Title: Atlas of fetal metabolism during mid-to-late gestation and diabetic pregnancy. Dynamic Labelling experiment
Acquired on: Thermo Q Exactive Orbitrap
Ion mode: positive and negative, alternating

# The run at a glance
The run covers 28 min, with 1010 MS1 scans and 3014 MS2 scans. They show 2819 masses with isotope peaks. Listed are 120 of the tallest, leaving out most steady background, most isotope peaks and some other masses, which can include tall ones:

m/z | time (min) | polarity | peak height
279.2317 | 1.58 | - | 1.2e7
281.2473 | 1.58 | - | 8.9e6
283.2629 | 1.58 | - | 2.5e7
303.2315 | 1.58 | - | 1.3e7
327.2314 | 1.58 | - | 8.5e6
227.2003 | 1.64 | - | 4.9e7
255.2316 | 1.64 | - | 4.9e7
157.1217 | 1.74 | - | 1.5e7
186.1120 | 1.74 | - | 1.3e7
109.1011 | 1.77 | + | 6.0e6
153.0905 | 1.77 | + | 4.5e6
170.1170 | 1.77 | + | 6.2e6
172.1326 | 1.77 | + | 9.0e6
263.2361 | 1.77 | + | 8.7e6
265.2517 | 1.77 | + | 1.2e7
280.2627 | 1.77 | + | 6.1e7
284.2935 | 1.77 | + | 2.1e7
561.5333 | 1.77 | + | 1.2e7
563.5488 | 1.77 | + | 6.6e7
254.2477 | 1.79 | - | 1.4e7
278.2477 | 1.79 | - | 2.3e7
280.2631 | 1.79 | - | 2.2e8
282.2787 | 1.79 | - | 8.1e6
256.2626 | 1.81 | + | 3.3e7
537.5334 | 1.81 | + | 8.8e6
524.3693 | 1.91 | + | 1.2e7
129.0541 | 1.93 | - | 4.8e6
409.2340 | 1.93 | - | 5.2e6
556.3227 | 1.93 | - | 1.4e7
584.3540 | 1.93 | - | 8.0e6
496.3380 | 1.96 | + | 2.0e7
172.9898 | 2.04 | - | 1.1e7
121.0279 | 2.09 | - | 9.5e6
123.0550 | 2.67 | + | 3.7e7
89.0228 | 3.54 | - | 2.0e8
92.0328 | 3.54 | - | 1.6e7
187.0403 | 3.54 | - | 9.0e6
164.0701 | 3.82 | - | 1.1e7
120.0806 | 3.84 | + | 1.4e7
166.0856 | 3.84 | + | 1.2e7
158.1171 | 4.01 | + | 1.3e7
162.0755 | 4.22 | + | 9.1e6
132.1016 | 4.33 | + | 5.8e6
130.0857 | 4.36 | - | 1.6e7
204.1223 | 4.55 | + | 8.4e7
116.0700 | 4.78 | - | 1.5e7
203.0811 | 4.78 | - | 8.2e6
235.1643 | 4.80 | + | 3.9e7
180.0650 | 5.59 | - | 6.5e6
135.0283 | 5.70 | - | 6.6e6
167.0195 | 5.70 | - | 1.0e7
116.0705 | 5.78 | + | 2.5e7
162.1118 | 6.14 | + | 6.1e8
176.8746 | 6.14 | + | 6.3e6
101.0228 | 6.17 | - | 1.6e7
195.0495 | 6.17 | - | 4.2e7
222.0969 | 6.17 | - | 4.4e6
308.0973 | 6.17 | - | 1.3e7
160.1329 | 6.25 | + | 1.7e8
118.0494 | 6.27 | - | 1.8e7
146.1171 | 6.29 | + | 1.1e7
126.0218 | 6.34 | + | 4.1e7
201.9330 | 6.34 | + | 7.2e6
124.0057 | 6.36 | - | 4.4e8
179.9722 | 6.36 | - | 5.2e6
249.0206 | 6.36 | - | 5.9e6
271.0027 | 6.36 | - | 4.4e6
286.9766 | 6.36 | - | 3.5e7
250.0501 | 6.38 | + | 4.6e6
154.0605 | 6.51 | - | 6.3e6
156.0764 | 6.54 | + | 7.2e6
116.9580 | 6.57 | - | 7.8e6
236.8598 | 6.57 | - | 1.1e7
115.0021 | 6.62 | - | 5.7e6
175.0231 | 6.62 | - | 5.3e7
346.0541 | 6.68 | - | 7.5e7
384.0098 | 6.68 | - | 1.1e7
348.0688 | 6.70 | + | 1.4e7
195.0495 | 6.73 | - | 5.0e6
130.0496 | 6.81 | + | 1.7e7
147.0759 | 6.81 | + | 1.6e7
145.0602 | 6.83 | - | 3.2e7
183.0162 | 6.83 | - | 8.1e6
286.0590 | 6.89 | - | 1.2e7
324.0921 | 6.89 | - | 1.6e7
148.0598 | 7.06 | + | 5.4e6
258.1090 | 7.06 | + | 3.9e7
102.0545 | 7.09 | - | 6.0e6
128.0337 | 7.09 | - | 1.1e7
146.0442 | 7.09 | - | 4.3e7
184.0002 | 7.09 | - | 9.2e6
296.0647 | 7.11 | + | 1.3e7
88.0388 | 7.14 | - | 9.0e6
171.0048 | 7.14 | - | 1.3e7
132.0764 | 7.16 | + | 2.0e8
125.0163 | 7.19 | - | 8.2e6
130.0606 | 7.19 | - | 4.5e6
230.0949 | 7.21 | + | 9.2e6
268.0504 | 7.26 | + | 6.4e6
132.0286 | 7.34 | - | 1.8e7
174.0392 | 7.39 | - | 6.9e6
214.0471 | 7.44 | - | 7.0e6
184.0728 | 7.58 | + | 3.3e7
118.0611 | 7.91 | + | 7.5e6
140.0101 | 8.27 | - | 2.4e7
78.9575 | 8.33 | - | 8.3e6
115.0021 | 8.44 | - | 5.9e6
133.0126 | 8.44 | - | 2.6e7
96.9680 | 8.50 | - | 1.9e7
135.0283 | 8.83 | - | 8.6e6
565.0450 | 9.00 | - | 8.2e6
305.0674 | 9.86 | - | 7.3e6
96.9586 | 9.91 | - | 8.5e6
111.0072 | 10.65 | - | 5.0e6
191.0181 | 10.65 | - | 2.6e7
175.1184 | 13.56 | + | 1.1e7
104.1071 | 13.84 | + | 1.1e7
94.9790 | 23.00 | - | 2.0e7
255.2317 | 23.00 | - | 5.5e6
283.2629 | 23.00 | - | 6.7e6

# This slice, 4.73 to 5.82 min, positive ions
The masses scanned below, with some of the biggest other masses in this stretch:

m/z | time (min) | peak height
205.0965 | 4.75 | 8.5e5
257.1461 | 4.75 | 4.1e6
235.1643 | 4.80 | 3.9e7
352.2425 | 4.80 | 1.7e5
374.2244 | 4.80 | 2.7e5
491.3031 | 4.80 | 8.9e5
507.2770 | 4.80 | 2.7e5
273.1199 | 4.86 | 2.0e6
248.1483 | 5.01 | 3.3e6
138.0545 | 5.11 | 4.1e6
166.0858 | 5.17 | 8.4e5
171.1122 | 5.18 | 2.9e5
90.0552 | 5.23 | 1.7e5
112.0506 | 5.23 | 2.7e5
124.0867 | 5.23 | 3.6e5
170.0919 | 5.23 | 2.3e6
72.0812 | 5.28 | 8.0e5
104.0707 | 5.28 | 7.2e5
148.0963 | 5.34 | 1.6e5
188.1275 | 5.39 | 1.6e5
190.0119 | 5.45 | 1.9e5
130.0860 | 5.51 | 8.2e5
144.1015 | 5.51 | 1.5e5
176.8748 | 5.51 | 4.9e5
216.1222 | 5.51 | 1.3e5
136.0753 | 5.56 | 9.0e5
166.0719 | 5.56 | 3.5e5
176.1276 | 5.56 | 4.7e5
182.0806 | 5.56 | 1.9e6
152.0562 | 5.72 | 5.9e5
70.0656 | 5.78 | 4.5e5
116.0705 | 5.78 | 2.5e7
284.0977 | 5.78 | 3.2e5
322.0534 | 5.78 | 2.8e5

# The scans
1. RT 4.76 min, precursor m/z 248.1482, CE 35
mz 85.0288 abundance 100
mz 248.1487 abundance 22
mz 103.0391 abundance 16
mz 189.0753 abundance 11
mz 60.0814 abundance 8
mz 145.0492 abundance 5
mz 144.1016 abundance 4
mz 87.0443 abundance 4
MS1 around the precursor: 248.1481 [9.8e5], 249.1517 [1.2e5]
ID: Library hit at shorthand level: CAR 4:0;O | C11H21NO5 | [M+H]+. Only the carbons, unsaturation and extra oxygens of the chain are known. Belongs to acylcarnitine.
Fragment ions: 248.1487 = C11H22NO5+ precursor; 189.0753 = C8H13O5+ (loss of C3H9N); 144.1016 = C7H14NO2+; 103.0391 = C4H7O3+; 85.0288 = C4H5O2+; 60.0814 = C3H10N+

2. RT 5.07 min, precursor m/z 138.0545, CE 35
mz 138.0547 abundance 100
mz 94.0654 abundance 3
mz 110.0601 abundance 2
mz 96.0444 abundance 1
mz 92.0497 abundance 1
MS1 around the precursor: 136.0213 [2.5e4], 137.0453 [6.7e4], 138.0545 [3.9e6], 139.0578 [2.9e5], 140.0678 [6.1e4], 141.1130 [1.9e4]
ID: The ion is C7H8NO2+. Likely class: Pyridines and derivatives.
Fragment ions: 138.0547 = C7H8NO2+ precursor; 110.0601 = C6H8NO+ (loss of CO); 96.0444 = C5H6NO+ (loss of C2H2O); 94.0654 = C6H8N+ (loss of CO2); 92.0497 = C6H6N+ (loss of CH2O2)

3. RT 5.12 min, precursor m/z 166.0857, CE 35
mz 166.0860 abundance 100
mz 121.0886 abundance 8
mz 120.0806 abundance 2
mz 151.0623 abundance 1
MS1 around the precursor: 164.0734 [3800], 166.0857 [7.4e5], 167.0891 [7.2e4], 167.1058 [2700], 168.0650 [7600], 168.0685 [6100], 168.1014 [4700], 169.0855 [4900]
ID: The ion is C9H12NO2+.
Fragment ions: 166.0860 = C9H12NO2+ precursor; 151.0623 = C8H9NO2+•; 121.0886 = C8H11N+•; 120.0806 = C8H10N+ (loss of CH2O2)

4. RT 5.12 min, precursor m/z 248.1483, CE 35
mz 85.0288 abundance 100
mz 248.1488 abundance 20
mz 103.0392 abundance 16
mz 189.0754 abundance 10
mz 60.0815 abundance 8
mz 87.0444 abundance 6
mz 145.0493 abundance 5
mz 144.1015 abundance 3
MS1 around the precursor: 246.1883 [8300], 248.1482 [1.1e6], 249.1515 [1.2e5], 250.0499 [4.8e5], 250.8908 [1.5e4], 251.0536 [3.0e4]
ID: CAR 4:0;O, C11H21NO5, [M+H]+ (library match). Compound class: acylcarnitine.
Fragment ions: 248.1488 = C11H22NO5+ precursor; 189.0754 = C8H13O5+ (loss of C3H9N); 144.1015 = C7H14NO2+; 103.0392 = C4H7O3+; 85.0288 = C4H5O2+; 60.0815 = C3H10N+

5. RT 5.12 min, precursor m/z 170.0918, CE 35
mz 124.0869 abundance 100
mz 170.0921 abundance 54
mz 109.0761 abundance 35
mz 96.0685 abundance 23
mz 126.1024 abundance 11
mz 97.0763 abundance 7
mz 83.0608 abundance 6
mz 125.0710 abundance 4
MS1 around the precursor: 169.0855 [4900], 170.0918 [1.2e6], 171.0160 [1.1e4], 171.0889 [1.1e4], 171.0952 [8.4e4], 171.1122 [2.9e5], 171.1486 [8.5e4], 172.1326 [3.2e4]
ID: Likely formula C7H11N3O2 ([M+H]+, ion C7H12N3O2+). Likely class: Carboxylic acids and derivatives.
Fragment ions: 170.0921 = C7H12N3O2+ precursor; 126.1024 = C6H12N3+ (loss of CO2); 124.0869 = C6H10N3+ (loss of CH2O2); 109.0761 = C6H9N2+ (loss of CH3NO2); 97.0763 = C5H9N2+ (loss of C2H3NO2); 83.0608 = C4H7N2+ (loss of C3H5NO2)
Chance of each structure for C7H11N3O2 [M+H]+: 3-methylhistidine, Cn1cncc1CC(N)C(=O)O, p=0.39; 1-Methyl-L-histidine, Cn1cnc(CC(N)C(=O)O)c1, p=0.19; other, p=0.42

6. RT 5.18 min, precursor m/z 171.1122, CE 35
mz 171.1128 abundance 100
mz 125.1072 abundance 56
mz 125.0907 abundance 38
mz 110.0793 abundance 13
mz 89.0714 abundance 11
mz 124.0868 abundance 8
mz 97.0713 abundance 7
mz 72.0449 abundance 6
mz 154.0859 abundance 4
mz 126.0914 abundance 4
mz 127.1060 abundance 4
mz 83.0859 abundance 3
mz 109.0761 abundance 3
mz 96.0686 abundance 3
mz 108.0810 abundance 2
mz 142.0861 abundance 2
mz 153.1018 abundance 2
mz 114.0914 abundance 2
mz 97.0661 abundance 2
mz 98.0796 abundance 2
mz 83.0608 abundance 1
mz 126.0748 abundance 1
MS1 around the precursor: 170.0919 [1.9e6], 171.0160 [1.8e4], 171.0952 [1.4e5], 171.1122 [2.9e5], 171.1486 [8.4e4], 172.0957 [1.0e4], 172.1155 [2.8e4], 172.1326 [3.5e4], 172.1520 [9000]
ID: Likely formula C8H14N2O2 ([M+H]+, ion C8H15N2O2+). Likely class: Carboxylic acids and derivatives.
Fragment ions: 171.1128 = C8H15N2O2+ precursor; 154.0859 = C8H12NO2+ (loss of NH3); 142.0861 = C7H12NO2+ (loss of CH3N); 125.1072 = C7H13N2+ (loss of CH2O2); 109.0761 = C6H9N2+ (loss of C2H6O2); 108.0810 = C7H10N+ (loss of CH5NO2); 89.0714 = C3H9N2O+ (loss of C5H6O); 83.0859 = C6H11+ (loss of C2H4N2O2); 72.0449 = C3H6NO+ (loss of C5H9NO)
Chance of each structure for C8H14N2O2 [M+H]+: 2-(2-cyanoethylamino)-3-methylbutanoic acid, CC(C)C(NCCC#N)C(=O)O, p=0.06; 2-methyl-5-propan-2-yl-2,5-dihydropyrazine-3,6-diol, CC1N=C(O)C(C(C)C)N=C1O, p=0.04; CC1=NCCCCC(C(=O)O)N1, p=0.04; other, p=0.86

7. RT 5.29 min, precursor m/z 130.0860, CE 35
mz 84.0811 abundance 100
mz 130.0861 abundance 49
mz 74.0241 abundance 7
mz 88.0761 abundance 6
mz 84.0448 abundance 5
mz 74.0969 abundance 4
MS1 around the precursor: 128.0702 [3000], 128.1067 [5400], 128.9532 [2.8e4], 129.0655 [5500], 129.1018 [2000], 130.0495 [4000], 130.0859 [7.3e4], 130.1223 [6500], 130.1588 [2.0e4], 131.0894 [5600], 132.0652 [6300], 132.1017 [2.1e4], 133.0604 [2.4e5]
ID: The ion is C6H12NO2+. Likely class: Carboxylic acids and derivatives.
Fragment ions: 130.0861 = C6H12NO2+ precursor; 88.0761 = C4H10NO+ (loss of C2H2O); 84.0811 = C5H10N+ (loss of CH2O2); 84.0448 = C4H6NO+ (loss of C2H6O); 74.0241 = C2H4NO2+ (loss of C4H8)

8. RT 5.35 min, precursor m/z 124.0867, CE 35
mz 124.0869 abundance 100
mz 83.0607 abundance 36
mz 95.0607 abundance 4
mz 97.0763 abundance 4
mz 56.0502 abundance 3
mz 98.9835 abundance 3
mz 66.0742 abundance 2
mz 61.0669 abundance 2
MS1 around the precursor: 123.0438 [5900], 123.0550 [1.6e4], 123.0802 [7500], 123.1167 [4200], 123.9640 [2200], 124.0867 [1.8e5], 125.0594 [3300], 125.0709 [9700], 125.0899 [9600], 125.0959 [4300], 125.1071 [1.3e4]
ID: This mass peaks at the same time as that of scan 5, whose fragments include this mass, so it may be a piece broken off in the ion source. From this scan alone: The ion is C6H10N3+.
Fragment ions: 124.0869 = C6H10N3+ precursor; 97.0763 = C5H9N2+ (loss of HCN); 95.0607 = C5H7N2+ (loss of CH3N); 83.0607 = C4H7N2+ (loss of C2H3N); 56.0502 = C3H6N+ (loss of C3H4N2)

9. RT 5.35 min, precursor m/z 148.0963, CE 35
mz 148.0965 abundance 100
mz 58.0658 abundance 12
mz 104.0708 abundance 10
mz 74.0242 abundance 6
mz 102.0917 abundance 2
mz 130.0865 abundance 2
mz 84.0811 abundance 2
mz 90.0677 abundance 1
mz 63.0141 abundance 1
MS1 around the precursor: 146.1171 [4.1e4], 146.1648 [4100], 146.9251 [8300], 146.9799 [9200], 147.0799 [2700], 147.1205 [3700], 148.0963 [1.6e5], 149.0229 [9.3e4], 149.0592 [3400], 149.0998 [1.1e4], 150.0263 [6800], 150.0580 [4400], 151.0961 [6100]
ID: The ion is C6H14NO3+. Likely class: Carboxylic acids and derivatives.
Fragment ions: 148.0965 = C6H14NO3+ precursor; 130.0865 = C6H12NO2+ (loss of H2O); 104.0708 = C4H10NO2+ (loss of C2H4O); 102.0917 = C5H12NO+ (loss of CH2O2); 84.0811 = C5H10N+ (loss of CH2O2 + H2O); 74.0242 = C2H4NO2+ (loss of C4H10O); 58.0658 = C3H8N+ (loss of C3H6O3)

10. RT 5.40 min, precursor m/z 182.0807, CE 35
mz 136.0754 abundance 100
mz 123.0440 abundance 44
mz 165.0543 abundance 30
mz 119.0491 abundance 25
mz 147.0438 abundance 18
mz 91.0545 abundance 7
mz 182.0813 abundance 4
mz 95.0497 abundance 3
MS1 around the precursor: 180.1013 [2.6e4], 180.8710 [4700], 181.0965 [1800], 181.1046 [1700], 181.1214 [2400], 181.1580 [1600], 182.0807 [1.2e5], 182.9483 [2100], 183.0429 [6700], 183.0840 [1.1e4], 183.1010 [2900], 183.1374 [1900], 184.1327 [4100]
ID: C9H11NO3, seen as [M+H]+; assigned to Tyrosine, NC(Cc1ccc(O)cc1)C(=O)O. Likely class: Carboxylic acids and derivatives.
Fragment ions: 182.0813 = C9H12NO3+ precursor; 165.0543 = C9H9O3+ (loss of NH3); 147.0438 = C9H7O2+ (loss of H2O + NH3); 136.0754 = C8H10NO+ tyrosine immonium; 123.0440 = C7H7O2+ (loss of C2H5NO); 119.0491 = C8H7O+ (loss of CH5NO2); 91.0545 = C7H7+ benzyl/tropylium
Chance of each structure for C9H11NO3 [M+H]+: Tyrosine, NC(Cc1ccc(O)cc1)C(=O)O, p=0.92; other, p=0.08

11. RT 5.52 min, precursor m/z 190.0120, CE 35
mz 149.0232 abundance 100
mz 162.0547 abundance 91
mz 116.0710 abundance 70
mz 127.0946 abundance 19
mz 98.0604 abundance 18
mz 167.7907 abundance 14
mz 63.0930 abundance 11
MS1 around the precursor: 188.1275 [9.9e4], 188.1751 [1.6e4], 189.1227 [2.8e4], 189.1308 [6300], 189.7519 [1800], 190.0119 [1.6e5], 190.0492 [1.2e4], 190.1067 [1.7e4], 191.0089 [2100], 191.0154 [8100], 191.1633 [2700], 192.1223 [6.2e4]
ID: Best ion formula, uncertain: C5H5KN5O+. This ion alone may not settle the call. Much of the strong signal is not assigned to this ion.

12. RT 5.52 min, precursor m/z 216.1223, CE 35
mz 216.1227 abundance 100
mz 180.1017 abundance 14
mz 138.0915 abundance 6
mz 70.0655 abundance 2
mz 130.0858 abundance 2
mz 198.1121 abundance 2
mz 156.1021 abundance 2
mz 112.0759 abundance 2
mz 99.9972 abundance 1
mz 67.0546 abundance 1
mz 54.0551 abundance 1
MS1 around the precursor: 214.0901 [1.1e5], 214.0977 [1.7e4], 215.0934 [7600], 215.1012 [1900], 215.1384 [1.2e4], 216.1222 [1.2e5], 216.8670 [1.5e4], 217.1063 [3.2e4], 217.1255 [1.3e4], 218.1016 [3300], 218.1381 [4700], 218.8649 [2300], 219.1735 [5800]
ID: Likely formula C10H17NO4 ([M+H]+, ion C10H18NO4+).
Fragment ions: 216.1227 = C10H18NO4+ precursor; 198.1121 = C10H16NO3+ (loss of H2O); 180.1017 = C10H14NO2+ (loss of 2 H2O); 156.1021 = C8H14NO2+ (loss of C2H4O2); 138.0915 = C8H12NO+ (loss of C2H6O3); 130.0858 = C6H12NO2+ (loss of C4H6O2); 112.0759 = C6H10NO+; 70.0655 = C4H8N+; 67.0546 = C5H7+

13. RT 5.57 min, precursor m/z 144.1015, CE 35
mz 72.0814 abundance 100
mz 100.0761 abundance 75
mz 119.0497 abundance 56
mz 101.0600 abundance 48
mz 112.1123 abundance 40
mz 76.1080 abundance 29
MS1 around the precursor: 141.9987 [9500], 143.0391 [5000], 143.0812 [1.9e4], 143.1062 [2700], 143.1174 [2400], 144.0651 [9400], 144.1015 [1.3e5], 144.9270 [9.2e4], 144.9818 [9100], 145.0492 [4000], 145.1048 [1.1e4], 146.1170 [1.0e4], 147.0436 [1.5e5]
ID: The ion is C7H14NO2+.
Fragment ions: 101.0600 = C5H9O2+ (loss of C2H5N); 100.0761 = C5H10NO+ (loss of C2H4O); 72.0814 = C4H10N+ (loss of C3H4O2)

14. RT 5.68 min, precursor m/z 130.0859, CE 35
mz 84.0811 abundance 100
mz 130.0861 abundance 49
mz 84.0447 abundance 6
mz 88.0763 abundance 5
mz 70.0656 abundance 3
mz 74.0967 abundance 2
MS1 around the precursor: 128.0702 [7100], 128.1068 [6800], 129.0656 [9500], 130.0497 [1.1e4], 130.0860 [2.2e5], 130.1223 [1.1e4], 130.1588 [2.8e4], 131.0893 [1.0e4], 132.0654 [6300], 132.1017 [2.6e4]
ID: Likely formula C6H11NO2 ([M+H]+, ion C6H12NO2+). Likely class: Carboxylic acids and derivatives.
Fragment ions: 130.0861 = C6H12NO2+ precursor; 88.0763 = C4H10NO+ (loss of C2H2O); 84.0811 = C5H10N+ (loss of CH2O2); 84.0447 = C4H6NO+ (loss of C2H6O)
Chance of each structure for C6H11NO2 [M+H]+: Pipecolic acid, O=C(O)C1CCCCN1, p=0.33; other, p=0.67

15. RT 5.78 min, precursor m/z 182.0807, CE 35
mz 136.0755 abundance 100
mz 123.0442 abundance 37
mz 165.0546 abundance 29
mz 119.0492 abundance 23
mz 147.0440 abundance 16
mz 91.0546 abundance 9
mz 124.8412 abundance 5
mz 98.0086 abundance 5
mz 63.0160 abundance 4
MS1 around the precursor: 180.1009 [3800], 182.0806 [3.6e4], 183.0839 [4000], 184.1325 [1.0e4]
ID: C9H11NO3, seen as [M+H]+; assigned to Tyrosine, NC(Cc1ccc(O)cc1)C(=O)O. Likely class: Carboxylic acids and derivatives.
Fragment ions: 165.0546 = C9H9O3+ (loss of NH3); 147.0440 = C9H7O2+ (loss of H2O + NH3); 136.0755 = C8H10NO+ tyrosine immonium; 123.0442 = C7H7O2+ (loss of C2H5NO); 119.0492 = C8H7O+ (loss of CH5NO2); 91.0546 = C7H7+ benzyl/tropylium
Chance of each structure for C9H11NO3 [M+H]+: Tyrosine, NC(Cc1ccc(O)cc1)C(=O)O, p=0.91; other, p=0.09

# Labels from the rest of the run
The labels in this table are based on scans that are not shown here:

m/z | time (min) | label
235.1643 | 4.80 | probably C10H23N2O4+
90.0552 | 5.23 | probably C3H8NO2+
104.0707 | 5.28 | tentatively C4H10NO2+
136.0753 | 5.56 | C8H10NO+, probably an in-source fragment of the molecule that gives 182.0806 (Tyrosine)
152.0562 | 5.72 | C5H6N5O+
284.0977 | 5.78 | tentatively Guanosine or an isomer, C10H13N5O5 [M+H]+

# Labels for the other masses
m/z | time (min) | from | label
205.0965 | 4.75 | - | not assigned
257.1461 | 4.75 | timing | probably [M+Na]+ of the molecule that gives 235.1643 (C10H22N2O4)
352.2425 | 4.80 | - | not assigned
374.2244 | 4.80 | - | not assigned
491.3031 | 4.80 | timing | probably [2M+Na]+ of the molecule that gives 235.1643 (C10H22N2O4)
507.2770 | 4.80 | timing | probably [2M+K]+ of the molecule that gives 235.1643 (C10H22N2O4)
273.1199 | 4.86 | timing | probably [M+K]+ of the molecule that gives 235.1643 (C10H22N2O4)
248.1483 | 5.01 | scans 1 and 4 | putatively CAR 4:0;O, C11H21NO5 [M+H]+
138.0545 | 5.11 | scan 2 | C7H8NO2+
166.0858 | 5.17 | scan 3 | C9H12NO2+
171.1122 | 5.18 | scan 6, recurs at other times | probably C8H14N2O2 [M+H]+ (perhaps background, or a peak's tail)
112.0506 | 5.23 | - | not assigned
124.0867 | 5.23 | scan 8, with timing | C6H10N3+, probably an in-source fragment of the molecule that gives 170.0919 (C7H11N3O2)
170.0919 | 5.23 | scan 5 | probably C7H11N3O2 [M+H]+
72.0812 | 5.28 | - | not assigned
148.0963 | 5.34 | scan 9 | C6H14NO3+
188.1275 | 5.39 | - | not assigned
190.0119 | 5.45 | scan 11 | tentatively C5H5KN5O+ (the spectrum may be mixed)
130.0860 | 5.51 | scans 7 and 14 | probably C6H11NO2 [M+H]+
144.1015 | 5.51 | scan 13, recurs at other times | C7H14NO2+ (perhaps background, or a peak's tail)
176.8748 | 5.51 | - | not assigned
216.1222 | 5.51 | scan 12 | probably C10H17NO4 [M+H]+
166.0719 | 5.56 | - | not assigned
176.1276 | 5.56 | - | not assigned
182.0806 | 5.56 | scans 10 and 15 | Tyrosine, C9H11NO3 [M+H]+
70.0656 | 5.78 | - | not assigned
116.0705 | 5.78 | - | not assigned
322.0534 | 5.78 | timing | probably [M+K]+ of the molecule that gives 284.0977 (tentatively Guanosine or an isomer)

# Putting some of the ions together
- At 4.80 min, 5 masses probably come from one molecule, C10H22N2O4: 235.1643 [M+H]+, 257.1461 [M+Na]+, 273.1199 [M+K]+, 491.3031 [2M+Na]+ and 507.2770 [2M+K]+.
- At 5.23 min, 2 masses probably come from one molecule, C7H11N3O2: 170.0919 [M+H]+ and 124.0867 fragment.
- At 5.56 min, 2 masses probably come from one molecule, Tyrosine (C9H11NO3): 182.0806 [M+H]+ and 136.0753 fragment.
- At 5.78 min, 2 masses probably come from one molecule, tentatively Guanosine or an isomer (C10H13N5O5): 284.0977 [M+H]+ and 322.0534 [M+K]+.